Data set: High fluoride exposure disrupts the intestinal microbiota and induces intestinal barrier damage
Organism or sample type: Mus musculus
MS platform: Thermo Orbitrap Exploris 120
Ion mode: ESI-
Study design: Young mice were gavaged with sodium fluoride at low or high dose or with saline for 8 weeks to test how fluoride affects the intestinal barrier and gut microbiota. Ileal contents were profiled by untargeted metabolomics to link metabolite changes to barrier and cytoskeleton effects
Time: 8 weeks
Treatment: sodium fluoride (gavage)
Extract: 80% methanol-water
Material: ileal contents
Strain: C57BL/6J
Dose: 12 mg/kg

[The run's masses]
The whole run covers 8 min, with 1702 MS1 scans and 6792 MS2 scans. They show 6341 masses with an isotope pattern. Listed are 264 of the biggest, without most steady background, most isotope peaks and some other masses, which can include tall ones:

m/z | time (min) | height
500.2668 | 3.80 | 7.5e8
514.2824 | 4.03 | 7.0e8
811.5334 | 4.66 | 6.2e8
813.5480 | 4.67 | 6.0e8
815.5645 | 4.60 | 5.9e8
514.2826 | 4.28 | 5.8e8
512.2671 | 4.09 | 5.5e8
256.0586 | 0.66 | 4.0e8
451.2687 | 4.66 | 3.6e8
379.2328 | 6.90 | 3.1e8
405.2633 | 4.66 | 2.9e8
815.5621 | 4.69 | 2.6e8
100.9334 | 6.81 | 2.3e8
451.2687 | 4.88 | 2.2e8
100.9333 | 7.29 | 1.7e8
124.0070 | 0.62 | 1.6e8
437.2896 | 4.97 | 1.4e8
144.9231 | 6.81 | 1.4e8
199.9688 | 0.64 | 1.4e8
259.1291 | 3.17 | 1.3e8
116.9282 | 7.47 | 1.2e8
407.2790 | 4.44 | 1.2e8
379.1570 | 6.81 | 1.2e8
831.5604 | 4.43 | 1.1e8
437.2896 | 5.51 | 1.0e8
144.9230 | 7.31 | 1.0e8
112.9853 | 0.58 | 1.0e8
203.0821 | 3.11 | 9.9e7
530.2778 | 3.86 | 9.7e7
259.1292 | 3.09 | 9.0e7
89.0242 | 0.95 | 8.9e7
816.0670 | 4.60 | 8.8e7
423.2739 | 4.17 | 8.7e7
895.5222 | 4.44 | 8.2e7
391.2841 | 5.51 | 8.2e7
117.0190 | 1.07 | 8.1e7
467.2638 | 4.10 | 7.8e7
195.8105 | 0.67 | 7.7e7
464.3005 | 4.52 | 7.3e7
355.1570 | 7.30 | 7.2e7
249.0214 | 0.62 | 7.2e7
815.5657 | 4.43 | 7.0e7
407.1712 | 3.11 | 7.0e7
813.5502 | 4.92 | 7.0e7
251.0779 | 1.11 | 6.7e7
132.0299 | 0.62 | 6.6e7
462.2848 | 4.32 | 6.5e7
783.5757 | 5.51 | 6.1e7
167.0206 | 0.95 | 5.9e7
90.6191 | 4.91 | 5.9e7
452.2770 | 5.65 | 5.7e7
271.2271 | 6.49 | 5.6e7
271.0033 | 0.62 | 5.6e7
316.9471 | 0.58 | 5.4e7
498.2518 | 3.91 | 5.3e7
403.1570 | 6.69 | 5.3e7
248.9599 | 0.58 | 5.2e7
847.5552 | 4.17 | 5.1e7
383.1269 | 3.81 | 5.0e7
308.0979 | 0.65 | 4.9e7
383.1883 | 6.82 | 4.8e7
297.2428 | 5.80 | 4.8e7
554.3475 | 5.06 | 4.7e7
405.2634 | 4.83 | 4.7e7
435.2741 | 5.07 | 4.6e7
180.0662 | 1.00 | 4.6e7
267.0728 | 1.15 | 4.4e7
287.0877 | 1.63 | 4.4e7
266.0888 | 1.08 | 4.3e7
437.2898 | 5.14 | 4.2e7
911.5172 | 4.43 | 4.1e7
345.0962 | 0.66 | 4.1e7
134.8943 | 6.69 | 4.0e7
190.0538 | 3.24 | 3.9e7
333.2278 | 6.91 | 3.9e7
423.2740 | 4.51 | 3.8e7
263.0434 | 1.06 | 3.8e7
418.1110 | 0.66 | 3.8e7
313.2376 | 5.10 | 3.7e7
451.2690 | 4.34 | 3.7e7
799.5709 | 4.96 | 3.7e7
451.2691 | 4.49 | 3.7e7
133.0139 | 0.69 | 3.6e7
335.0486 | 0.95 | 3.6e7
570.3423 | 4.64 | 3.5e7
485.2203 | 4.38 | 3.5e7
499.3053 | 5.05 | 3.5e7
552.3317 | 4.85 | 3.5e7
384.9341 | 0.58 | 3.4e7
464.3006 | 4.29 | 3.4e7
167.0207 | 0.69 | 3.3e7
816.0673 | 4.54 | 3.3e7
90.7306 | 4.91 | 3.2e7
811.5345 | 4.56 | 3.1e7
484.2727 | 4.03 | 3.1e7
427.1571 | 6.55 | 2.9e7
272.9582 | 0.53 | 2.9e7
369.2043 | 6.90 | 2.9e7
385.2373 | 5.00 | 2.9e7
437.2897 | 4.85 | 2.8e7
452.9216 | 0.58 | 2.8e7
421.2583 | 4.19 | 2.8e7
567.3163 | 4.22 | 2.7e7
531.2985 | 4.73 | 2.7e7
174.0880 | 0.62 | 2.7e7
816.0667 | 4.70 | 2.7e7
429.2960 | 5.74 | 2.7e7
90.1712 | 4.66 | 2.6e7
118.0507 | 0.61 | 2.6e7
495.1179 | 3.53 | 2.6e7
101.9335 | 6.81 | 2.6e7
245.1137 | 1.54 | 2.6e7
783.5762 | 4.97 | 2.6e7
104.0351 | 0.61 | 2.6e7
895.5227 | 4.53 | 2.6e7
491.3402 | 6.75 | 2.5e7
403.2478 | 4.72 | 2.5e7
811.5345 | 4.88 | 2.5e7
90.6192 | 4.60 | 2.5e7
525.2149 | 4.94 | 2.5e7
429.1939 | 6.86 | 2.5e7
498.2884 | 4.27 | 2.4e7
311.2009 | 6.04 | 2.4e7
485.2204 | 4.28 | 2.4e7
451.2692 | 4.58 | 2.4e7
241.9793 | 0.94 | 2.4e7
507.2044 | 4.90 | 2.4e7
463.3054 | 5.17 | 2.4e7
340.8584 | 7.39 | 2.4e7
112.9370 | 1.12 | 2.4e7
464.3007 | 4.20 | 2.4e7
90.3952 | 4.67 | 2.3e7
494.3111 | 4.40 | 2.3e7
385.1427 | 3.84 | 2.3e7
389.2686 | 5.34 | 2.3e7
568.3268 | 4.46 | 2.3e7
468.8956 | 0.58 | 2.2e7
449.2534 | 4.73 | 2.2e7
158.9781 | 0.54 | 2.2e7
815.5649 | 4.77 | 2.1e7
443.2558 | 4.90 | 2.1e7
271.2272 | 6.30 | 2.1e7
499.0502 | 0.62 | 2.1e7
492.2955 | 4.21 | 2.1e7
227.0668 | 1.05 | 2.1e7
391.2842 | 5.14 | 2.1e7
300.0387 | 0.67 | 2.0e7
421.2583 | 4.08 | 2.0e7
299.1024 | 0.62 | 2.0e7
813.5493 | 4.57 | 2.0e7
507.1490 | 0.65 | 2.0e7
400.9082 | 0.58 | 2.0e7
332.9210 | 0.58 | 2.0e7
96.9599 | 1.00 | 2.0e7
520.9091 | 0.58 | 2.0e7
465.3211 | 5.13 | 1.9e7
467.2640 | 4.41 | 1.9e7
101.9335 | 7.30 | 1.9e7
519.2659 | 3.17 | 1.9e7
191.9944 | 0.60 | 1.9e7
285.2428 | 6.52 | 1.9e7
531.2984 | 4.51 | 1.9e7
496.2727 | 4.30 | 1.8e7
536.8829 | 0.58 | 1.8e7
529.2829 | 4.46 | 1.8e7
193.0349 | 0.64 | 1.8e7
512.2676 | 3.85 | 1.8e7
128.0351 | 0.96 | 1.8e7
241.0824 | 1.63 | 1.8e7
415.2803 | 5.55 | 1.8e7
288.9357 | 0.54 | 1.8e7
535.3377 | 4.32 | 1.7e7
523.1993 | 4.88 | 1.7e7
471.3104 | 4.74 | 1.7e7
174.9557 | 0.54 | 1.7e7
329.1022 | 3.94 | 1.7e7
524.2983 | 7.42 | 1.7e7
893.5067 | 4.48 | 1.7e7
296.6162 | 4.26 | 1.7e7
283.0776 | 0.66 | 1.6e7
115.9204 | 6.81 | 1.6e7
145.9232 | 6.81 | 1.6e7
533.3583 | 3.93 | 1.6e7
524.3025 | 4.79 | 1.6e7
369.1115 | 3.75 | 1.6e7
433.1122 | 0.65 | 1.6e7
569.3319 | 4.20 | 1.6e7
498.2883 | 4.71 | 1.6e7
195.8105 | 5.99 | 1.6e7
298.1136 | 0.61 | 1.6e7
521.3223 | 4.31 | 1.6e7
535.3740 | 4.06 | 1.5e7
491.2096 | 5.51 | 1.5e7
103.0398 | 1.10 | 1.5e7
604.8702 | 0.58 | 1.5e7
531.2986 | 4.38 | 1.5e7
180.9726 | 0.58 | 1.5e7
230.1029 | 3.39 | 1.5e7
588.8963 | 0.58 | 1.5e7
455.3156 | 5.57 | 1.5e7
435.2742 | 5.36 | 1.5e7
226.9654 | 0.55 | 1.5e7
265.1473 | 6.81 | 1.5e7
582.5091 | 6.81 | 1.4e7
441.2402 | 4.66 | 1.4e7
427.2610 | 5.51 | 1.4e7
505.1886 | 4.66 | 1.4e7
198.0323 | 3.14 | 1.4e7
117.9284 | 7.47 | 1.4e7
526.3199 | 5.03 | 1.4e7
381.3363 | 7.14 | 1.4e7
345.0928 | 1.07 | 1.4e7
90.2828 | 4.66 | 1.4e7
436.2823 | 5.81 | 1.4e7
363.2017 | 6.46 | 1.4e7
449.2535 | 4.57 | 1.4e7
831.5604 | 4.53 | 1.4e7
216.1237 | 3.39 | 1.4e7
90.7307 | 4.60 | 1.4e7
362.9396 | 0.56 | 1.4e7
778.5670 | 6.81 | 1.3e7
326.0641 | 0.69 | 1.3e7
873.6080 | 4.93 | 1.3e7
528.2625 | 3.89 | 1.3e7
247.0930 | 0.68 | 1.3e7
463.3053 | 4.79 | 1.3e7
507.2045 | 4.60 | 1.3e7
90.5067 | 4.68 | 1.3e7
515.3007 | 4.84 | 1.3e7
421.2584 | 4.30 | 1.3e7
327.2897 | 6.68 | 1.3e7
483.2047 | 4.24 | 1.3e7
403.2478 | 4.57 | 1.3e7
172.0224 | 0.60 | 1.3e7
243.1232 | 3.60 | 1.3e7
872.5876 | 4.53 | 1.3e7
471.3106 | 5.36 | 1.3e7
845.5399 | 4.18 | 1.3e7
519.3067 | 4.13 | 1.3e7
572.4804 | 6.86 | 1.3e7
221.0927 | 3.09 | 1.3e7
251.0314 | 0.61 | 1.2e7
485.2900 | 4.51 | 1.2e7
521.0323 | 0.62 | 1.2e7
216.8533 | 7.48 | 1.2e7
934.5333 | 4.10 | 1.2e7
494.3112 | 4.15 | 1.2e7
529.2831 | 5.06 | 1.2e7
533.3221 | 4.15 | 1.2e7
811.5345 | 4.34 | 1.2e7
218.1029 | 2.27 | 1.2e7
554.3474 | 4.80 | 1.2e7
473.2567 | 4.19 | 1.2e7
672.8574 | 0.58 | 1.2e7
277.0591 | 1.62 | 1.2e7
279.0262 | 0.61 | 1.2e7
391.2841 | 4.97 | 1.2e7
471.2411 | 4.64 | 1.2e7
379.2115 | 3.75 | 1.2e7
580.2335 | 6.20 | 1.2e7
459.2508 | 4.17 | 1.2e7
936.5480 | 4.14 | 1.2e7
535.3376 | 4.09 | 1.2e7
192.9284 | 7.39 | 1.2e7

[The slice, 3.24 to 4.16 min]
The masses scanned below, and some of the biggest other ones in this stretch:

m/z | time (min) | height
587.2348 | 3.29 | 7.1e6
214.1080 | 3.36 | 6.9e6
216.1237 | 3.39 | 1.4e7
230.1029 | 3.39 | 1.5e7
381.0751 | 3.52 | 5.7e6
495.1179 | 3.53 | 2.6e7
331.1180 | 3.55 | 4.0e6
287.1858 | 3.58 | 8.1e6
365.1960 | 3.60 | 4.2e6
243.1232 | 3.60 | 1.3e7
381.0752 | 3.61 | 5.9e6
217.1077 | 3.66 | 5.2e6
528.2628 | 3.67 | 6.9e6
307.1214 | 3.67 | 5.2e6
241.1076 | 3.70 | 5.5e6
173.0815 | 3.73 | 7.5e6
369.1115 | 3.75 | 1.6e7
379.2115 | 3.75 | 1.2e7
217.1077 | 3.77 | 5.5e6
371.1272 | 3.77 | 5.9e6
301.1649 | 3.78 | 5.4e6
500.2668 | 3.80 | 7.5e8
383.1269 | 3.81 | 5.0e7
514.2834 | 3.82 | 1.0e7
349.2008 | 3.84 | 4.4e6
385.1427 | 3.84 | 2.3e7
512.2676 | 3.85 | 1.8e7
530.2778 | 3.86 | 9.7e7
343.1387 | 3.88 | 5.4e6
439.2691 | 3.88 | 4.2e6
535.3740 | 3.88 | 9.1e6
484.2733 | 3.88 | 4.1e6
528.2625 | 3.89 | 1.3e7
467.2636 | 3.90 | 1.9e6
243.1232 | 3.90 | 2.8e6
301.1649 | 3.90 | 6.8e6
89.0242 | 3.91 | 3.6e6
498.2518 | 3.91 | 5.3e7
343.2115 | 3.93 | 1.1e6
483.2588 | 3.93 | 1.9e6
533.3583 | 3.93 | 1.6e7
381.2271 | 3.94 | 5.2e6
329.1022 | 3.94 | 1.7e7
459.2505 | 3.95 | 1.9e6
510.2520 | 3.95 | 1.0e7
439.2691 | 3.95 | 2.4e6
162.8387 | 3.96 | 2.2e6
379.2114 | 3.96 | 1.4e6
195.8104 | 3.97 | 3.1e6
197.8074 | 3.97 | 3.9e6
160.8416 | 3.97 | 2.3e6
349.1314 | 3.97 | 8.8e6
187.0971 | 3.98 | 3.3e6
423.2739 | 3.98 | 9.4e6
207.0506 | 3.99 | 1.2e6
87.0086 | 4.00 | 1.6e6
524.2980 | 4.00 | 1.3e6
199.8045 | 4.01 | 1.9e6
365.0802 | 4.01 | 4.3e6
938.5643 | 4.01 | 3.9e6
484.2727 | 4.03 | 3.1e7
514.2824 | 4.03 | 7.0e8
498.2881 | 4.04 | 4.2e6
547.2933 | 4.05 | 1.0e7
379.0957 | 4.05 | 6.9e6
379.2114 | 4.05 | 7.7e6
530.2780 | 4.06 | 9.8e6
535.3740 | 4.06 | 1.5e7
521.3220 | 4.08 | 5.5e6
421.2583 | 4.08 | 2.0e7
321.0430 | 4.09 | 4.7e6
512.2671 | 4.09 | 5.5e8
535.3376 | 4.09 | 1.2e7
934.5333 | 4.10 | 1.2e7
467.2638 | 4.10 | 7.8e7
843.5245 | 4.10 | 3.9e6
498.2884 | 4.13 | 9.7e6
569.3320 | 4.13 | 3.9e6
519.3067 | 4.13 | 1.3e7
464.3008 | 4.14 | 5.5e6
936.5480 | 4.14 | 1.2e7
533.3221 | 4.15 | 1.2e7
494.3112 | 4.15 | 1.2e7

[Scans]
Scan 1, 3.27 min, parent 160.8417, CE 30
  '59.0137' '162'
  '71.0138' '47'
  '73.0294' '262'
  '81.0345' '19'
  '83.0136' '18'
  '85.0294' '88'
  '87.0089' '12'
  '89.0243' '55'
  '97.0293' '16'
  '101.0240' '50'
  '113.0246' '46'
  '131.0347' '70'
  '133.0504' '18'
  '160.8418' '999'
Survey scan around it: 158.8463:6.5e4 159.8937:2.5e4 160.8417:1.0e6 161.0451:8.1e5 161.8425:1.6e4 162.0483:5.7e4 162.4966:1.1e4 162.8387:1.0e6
No formula scored well. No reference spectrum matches.

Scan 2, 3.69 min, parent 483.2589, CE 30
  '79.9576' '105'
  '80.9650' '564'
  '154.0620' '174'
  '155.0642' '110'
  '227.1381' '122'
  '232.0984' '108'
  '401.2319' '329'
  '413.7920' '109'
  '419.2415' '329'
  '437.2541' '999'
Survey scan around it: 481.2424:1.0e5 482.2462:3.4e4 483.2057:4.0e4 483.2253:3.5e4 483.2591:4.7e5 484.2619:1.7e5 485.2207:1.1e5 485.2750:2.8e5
Ion formula C25H39O9-; adduct and structure open.

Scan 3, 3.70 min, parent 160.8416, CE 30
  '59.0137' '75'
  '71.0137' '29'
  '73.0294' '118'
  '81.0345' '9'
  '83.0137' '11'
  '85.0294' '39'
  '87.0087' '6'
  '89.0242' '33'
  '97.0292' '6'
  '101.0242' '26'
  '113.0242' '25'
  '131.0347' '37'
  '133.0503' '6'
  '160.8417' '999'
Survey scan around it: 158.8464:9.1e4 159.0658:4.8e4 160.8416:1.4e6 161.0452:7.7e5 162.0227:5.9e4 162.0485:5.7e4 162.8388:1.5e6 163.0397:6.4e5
No formula scored well. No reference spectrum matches.

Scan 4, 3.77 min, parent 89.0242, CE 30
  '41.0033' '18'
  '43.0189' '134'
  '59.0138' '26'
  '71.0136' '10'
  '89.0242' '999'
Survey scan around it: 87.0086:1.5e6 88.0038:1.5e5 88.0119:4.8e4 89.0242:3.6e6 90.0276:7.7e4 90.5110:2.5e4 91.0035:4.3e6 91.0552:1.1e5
Ion formula C3H5O3-; adduct and structure open. Confidence 1.00.
Assigned peaks: m/z 41.0033 C2HO- (CH4O2 lost); m/z 43.0189 C2H3O- (CH2O2 lost); m/z 59.0138 C2H3O2- (CH2O lost); m/z 71.0136 C3H3O2- (H2O lost); m/z 89.0242 C3H5O3- (precursor)

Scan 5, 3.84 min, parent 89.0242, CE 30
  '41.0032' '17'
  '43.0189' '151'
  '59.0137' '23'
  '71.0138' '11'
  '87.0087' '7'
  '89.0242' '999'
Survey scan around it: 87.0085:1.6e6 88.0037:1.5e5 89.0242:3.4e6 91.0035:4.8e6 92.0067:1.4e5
Ion formula C3H5O3-; adduct and structure open. Confidence 1.00.
Assigned peaks: m/z 41.0032 C2HO- (CH4O2 lost); m/z 43.0189 C2H3O- (CH2O2 lost); m/z 59.0137 C2H3O2- (CH2O lost); m/z 71.0138 C3H3O2- (H2O lost); m/z 89.0242 C3H5O3- (precursor)

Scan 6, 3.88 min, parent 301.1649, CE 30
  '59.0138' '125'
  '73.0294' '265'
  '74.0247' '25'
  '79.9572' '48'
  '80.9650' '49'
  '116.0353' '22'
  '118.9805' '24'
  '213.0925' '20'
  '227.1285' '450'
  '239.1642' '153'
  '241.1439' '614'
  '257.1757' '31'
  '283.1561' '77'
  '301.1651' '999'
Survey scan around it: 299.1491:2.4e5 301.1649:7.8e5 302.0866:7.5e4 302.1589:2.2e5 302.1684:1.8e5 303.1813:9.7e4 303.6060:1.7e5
Ion formula C15H25O6-; adduct and structure open. Confidence 1.00.
Assigned peaks: m/z 59.0138 C2H3O2-; m/z 73.0294 C3H5O2-; m/z 227.1285 C12H19O4- (C3H6O2 lost); m/z 239.1642 C14H23O3- (CH2O3 lost); m/z 241.1439 C13H21O4- (C2H4O2 lost); m/z 257.1757 C14H25O4- (CO2 lost); m/z 301.1651 C15H25O6- (precursor)

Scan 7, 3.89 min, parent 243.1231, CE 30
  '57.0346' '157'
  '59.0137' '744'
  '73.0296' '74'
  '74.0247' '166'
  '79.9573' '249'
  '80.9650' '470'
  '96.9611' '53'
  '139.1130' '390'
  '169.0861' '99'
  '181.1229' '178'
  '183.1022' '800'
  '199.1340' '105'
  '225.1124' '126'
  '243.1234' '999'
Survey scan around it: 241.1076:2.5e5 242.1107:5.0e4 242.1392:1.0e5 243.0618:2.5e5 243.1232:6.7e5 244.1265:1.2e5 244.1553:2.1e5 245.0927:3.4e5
Ion formula C12H19O5-; adduct and structure open. Confidence 1.00.
Assigned peaks: m/z 57.0346 C3H5O-; m/z 59.0137 C2H3O2-; m/z 73.0296 C3H5O2-; m/z 139.1130 C9H15O-; m/z 169.0861 C9H13O3- (C3H6O2 lost); m/z 181.1229 C11H17O2- (CH2O3 lost); m/z 183.1022 C10H15O3- (C2H4O2 lost); m/z 199.1340 C11H19O3- (CO2 lost); m/z 225.1124 C12H17O4- (H2O lost); m/z 243.1234 C12H19O5- (precursor)

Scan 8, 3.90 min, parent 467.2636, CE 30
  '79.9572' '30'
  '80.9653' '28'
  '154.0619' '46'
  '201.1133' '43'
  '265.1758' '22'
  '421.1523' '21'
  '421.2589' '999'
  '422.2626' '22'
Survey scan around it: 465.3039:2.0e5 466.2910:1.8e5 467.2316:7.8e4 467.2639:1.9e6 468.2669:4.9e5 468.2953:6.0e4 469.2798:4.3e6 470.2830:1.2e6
Tentative composition C25H39O8-. This ion alone may not settle the call. Confidence 0.72.
Assigned peaks: m/z 201.1133 C10H17O4-; m/z 421.2589 C24H37O6- (CH2O2 lost)

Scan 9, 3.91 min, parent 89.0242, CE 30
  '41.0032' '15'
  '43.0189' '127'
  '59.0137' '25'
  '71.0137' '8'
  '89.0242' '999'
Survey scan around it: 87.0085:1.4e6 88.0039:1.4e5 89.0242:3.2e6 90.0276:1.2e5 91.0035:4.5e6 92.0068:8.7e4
Ion formula C3H5O3-; adduct and structure open. Confidence 1.00.
Assigned peaks: m/z 41.0032 C2HO- (CH4O2 lost); m/z 43.0189 C2H3O- (CH2O2 lost); m/z 59.0137 C2H3O2- (CH2O lost); m/z 71.0137 C3H3O2- (H2O lost); m/z 89.0242 C3H5O3- (precursor)

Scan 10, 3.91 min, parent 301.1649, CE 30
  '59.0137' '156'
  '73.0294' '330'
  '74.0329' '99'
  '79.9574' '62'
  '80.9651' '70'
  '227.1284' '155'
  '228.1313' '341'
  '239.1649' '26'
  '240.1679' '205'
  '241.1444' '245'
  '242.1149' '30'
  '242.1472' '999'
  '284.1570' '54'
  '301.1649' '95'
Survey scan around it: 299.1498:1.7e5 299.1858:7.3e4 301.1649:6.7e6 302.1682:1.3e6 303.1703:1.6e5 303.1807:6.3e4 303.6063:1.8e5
Ion formula C15H25O6-; adduct and structure open. A better scan would help confirm this. Much of the strong signal is not assigned to this ion.

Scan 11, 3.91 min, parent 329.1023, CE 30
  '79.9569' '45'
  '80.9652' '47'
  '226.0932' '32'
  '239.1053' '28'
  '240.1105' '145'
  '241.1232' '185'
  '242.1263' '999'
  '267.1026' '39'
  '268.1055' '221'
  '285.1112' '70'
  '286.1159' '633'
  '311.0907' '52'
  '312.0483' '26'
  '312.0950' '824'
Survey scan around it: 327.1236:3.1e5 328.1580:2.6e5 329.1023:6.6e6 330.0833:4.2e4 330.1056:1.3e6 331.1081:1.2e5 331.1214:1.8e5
Ion formula C18H17O6-; adduct and structure open. A better scan would help confirm this. Much of the strong signal is not assigned to this ion.

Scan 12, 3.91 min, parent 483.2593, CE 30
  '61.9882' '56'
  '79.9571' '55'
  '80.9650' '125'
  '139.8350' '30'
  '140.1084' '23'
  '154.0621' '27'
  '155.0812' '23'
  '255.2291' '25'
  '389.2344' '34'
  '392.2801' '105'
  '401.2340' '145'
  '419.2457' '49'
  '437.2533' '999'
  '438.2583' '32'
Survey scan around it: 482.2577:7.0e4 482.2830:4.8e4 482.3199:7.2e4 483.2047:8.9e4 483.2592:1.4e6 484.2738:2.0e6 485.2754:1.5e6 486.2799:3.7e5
Ion formula C25H39O9-; adduct and structure open. Confidence 0.97.
Assigned peaks: m/z 437.2533 C24H37O7- (CH2O2 lost)

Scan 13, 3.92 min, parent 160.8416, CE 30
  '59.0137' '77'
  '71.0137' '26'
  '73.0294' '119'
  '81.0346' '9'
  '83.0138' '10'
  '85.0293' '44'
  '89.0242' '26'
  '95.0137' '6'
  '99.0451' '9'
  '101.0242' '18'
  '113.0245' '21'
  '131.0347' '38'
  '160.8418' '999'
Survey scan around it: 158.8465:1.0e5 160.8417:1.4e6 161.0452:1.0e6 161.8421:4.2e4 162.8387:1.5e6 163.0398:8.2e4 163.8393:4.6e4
No formula scored well. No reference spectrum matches.

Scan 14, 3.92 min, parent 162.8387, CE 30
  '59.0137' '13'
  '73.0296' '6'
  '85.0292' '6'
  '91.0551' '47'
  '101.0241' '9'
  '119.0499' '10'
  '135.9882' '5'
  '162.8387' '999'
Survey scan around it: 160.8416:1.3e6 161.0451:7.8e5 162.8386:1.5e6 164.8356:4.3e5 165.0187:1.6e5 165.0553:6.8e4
No formula scored well. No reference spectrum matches.

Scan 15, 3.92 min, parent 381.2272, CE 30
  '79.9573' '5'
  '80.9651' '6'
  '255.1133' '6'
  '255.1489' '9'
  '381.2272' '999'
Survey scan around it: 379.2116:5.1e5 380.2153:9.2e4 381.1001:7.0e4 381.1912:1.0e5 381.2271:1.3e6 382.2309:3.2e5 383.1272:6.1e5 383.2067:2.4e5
Tentative composition C21H33O6-. This ion alone may not settle the call.

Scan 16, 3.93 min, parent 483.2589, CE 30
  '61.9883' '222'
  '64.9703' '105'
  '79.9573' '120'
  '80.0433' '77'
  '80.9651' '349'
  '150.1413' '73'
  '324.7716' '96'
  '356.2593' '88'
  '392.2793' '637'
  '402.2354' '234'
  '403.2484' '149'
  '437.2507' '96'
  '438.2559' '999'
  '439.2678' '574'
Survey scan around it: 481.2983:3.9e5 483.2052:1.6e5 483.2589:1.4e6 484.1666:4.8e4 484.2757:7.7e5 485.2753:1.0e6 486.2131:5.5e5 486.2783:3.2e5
Ion formula C25H39O9-; adduct and structure open. A better scan would help confirm this. Much of the strong signal is not assigned to this ion.

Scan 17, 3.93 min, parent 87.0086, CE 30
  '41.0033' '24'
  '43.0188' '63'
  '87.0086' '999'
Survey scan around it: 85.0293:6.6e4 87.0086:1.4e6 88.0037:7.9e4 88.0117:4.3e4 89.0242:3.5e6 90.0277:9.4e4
Ion formula C3H3O3-; adduct and structure open. Confidence 1.00.
Assigned peaks: m/z 41.0033 C2HO- (CH2O2 lost); m/z 43.0188 C2H3O- (CO2 lost); m/z 87.0086 C3H3O3- (precursor)

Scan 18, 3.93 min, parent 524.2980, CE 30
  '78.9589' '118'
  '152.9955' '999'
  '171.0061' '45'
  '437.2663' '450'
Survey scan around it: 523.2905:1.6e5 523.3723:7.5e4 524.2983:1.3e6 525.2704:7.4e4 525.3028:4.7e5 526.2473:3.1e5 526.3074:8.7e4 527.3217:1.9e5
Ion formula C24H47NO9P-; adduct and structure open. Confidence 1.00.
Assigned peaks: m/z 78.9589 O3P-; m/z 152.9955 C3H6O5P-; m/z 171.0061 C3H8O6P-; m/z 437.2663 C21H42O7P- (C3H5NO2 lost)

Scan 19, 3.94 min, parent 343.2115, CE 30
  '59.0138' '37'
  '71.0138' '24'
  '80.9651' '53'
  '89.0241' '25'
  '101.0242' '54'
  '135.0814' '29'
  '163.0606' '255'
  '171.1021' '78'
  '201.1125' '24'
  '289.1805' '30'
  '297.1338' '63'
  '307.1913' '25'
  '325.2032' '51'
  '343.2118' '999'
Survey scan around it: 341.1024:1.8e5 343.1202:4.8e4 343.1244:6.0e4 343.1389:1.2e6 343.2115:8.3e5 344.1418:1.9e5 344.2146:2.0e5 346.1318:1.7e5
Ion formula C18H31O6-; adduct and structure open. Confidence 1.00. Class: Fatty Acyls.
Assigned peaks: m/z 59.0138 C2H3O2-; m/z 71.0138 C3H3O2-; m/z 89.0241 C3H5O3-; m/z 101.0242 C4H5O3-; m/z 135.0814 C9H11O-; m/z 163.0606 C6H11O5-; m/z 171.1021 C9H15O3-; m/z 201.1125 C10H17O4-; m/z 289.1805 C18H25O3- (3 H2O lost); m/z 307.1913 C18H27O4- (2 H2O lost); m/z 343.2118 C18H31O6- (precursor)

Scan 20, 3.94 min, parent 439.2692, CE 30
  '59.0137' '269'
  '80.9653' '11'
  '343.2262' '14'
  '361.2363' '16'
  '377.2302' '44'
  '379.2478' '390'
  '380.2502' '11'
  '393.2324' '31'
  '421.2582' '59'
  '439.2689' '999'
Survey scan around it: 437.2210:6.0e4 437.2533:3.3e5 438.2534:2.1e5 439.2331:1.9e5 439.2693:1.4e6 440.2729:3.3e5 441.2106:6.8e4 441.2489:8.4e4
Ion formula C24H39O7-; adduct and structure open. Confidence 0.99.
Assigned peaks: m/z 59.0137 C2H3O2-; m/z 379.2478 C22H35O5- (C2H4O2 lost); m/z 421.2582 C24H37O6- (H2O lost); m/z 439.2689 C24H39O7- (precursor)

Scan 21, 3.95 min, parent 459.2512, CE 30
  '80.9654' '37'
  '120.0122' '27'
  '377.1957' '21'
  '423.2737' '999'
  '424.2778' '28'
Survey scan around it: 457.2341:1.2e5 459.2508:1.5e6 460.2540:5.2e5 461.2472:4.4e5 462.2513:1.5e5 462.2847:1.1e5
Likely formula C24H40O6 ([M+Cl]-, ion C24H40ClO6-). Confidence 0.94. Class: Steroids and steroid derivatives.
Assigned peaks: m/z 423.2737 C24H39O6- (HCl lost)

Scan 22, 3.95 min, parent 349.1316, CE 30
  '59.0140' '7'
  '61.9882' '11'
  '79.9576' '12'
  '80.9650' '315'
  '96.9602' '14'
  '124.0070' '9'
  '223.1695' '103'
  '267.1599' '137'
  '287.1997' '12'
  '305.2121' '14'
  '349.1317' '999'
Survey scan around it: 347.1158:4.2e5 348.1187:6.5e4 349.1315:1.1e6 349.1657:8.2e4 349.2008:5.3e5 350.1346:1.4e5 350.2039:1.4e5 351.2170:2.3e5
Formula candidates: C15H25O7S-, score 0.89. Top candidate: [M-H]- of C15H26O7S. Assuming C15H25O7S-: assigned ions: 267.1599 C15H23O4-, 223.1695 C14H23O2-, 96.9602 HO4S-, 80.9650 HO3S-. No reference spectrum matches.

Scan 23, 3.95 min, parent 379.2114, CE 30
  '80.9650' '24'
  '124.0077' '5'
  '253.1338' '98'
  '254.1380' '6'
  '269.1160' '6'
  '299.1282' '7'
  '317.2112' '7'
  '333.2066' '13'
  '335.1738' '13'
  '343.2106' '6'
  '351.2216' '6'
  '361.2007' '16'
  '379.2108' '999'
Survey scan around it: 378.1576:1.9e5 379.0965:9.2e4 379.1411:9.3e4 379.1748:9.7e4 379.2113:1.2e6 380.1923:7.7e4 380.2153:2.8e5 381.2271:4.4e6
Tentative composition C21H31O6-. A better scan would help confirm this.

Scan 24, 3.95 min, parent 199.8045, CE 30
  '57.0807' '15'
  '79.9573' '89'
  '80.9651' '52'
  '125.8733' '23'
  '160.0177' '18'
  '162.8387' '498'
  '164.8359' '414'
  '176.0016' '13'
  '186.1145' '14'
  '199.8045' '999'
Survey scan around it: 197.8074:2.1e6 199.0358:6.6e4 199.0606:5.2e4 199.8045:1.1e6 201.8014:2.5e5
Likely inorganic or metal-containing ion. Confidence 0.80.

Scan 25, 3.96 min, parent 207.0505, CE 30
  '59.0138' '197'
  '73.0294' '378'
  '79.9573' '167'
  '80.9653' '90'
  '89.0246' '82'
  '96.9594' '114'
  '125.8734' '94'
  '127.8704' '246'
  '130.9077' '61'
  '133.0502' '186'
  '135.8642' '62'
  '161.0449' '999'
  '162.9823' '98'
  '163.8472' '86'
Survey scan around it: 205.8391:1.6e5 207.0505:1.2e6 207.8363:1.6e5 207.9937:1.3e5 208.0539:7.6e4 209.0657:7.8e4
Ion formula C7H11O7-; adduct and structure open. Confidence 0.99.
Assigned peaks: m/z 59.0138 C2H3O2-; m/z 73.0294 C3H5O2-; m/z 89.0246 C3H5O3-; m/z 133.0502 C5H9O4- (C2H2O3 lost); m/z 161.0449 C6H9O5- (CH2O2 lost)

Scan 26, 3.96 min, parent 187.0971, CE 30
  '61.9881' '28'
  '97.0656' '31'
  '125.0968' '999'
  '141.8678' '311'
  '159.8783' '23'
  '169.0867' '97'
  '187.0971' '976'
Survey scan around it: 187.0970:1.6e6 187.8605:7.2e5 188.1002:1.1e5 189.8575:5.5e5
Likely formula C9H16O4 ([M-H]-, ion C9H15O4-). Confidence 0.90.
Chance of each structure for C9H16O4 [M-H]-: Azelaic acid, O=C(O)CCCCCCCC(=O)O 0.30; none of these 0.70
Assigned peaks: m/z 125.0968 C8H13O- (CH2O3 lost); m/z 169.0867 C9H13O3- (H2O lost); m/z 187.0971 C9H15O4- (precursor)

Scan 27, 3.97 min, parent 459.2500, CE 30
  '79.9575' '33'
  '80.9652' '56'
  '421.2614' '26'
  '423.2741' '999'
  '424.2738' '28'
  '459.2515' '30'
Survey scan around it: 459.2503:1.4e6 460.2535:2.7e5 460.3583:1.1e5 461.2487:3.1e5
Likely formula C24H40O6 ([M+Cl]-, ion C24H40ClO6-). Confidence 0.94. Class: Steroids and steroid derivatives.
Assigned peaks: m/z 423.2741 C24H39O6- (HCl lost); m/z 459.2515 C24H40ClO6- (precursor)

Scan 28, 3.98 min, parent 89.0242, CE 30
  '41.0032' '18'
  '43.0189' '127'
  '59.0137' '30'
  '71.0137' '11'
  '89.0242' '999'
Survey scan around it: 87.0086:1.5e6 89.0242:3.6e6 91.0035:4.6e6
Ion formula C3H5O3-; adduct and structure open. Confidence 1.00.
Assigned peaks: m/z 41.0032 C2HO- (CH4O2 lost); m/z 43.0189 C2H3O- (CH2O2 lost); m/z 59.0137 C2H3O2- (CH2O lost); m/z 71.0137 C3H3O2- (H2O lost); m/z 89.0242 C3H5O3- (precursor)

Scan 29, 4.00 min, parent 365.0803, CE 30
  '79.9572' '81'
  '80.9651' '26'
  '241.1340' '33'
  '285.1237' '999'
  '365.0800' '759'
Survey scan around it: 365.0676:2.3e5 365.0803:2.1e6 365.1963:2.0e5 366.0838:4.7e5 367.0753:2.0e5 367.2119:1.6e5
Likely formula C16H18N2O6S ([M-H]-, ion C16H17N2O6S-). Confidence 0.96.
Assigned peaks: m/z 285.1237 C16H17N2O3- (SO3 lost); m/z 365.0800 C16H17N2O6S- (precursor)

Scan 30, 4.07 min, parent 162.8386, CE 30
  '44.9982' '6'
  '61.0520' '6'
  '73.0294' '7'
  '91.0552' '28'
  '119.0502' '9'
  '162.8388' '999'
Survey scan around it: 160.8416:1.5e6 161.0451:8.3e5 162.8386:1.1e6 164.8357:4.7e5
No formula scored well. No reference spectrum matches.

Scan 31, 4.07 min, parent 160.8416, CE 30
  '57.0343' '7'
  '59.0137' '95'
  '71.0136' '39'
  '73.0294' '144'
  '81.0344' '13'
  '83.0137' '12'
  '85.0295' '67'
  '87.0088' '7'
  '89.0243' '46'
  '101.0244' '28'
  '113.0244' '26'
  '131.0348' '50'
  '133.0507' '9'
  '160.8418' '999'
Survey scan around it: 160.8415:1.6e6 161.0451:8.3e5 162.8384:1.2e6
No formula scored well. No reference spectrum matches.

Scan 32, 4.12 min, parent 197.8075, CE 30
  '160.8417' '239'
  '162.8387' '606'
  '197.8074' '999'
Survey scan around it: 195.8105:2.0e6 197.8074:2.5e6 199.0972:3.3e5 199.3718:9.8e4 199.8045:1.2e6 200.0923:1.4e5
Likely inorganic or metal-containing ion. A better scan would help confirm this. Confidence 0.78.

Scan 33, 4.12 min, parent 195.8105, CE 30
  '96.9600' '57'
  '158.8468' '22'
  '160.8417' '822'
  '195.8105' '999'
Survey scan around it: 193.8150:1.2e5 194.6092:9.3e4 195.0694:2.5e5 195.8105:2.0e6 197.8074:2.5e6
Likely inorganic or metal-containing ion. A better scan would help confirm this. Confidence 0.75.

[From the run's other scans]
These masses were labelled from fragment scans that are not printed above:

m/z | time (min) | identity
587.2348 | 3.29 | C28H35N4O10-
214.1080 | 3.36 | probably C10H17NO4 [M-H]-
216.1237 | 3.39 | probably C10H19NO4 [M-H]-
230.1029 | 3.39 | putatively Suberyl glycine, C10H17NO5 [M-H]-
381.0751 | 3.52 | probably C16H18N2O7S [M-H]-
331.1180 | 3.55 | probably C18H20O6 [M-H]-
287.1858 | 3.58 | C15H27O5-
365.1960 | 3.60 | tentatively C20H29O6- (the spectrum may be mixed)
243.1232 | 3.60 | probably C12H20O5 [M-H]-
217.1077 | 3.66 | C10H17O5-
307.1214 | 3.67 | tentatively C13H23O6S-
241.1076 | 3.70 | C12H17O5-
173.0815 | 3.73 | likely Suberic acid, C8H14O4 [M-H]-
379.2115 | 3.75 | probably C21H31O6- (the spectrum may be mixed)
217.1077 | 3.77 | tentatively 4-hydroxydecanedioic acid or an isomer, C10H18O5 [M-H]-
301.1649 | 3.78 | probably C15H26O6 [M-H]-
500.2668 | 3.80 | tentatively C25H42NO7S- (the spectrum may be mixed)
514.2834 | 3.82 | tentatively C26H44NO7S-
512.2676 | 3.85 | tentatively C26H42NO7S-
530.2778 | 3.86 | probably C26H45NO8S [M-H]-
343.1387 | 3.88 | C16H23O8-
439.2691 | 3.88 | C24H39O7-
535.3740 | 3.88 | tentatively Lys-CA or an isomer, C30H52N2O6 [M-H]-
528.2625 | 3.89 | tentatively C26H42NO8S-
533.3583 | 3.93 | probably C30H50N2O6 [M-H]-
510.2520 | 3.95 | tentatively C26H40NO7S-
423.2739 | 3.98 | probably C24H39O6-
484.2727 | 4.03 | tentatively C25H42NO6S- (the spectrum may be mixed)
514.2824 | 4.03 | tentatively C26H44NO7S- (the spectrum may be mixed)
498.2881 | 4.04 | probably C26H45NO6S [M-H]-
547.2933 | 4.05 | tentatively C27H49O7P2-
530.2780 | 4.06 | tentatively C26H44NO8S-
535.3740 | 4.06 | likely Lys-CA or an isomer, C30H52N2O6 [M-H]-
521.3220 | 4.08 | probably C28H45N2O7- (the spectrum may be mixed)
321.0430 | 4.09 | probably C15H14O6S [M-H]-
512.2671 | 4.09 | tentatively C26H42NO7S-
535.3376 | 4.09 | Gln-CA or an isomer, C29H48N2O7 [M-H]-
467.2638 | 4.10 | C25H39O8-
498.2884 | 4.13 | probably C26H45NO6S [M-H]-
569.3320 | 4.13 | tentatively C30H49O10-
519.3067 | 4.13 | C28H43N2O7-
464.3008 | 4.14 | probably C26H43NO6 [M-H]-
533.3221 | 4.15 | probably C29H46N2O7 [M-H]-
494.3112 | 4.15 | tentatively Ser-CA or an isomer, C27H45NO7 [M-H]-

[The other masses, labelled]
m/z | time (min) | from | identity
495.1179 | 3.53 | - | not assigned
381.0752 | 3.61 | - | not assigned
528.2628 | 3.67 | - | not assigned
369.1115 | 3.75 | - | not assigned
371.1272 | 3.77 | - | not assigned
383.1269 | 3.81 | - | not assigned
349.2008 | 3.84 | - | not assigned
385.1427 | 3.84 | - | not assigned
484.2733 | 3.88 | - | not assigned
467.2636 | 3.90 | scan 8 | tentatively C25H39O8-
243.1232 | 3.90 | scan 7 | C12H19O5-
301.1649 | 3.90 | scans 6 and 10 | C15H25O6-
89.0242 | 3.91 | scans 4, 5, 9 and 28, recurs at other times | C3H5O3- (perhaps background, or a peak's tail)
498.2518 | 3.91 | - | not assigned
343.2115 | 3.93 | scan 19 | C18H31O6-
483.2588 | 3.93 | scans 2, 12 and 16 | probably C25H39O9-
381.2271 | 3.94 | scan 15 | tentatively C21H33O6-
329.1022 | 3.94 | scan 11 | probably C18H17O6- (the spectrum may be mixed)
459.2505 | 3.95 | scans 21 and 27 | probably C24H40O6 [M+Cl]-
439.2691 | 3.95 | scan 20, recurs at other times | C24H39O7- (perhaps background, or a peak's tail)
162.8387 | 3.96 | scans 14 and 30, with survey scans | probably an isotope peak of 160.8416
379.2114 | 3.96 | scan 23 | tentatively C21H31O6-
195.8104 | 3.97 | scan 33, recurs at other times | probably an inorganic or metal-containing ion (perhaps background, or a peak's tail)
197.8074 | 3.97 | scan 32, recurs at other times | probably an inorganic or metal-containing ion (perhaps background, or a peak's tail)
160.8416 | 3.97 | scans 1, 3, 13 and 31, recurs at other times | not assigned (perhaps background, or a peak's tail)
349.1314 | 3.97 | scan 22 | not assigned
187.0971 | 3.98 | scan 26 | probably C9H16O4 [M-H]-
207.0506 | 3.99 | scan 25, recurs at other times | C7H11O7- (perhaps background, or a peak's tail)
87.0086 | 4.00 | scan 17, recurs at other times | C3H3O3- (perhaps background, or a peak's tail)
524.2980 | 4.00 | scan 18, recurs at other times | C24H47NO9P- (perhaps background, or a peak's tail)
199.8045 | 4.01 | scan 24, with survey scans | probably an isotope peak of 197.8074
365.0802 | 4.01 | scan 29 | probably C16H18N2O6S [M-H]-
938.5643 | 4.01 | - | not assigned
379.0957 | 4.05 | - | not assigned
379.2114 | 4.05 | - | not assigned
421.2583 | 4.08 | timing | probably [M-H]- of the molecule that gives 467.2638 (C24H38O6)
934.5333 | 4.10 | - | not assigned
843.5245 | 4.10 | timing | probably [2M-H]- of the molecule that gives 467.2638 (C24H38O6)
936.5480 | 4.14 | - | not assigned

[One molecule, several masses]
- At 4.10 min, 3 masses probably come from one molecule, C24H38O6: 467.2638 [M+HCOO]-, 421.2583 [M-H]- and 843.5245 [2M-H]-.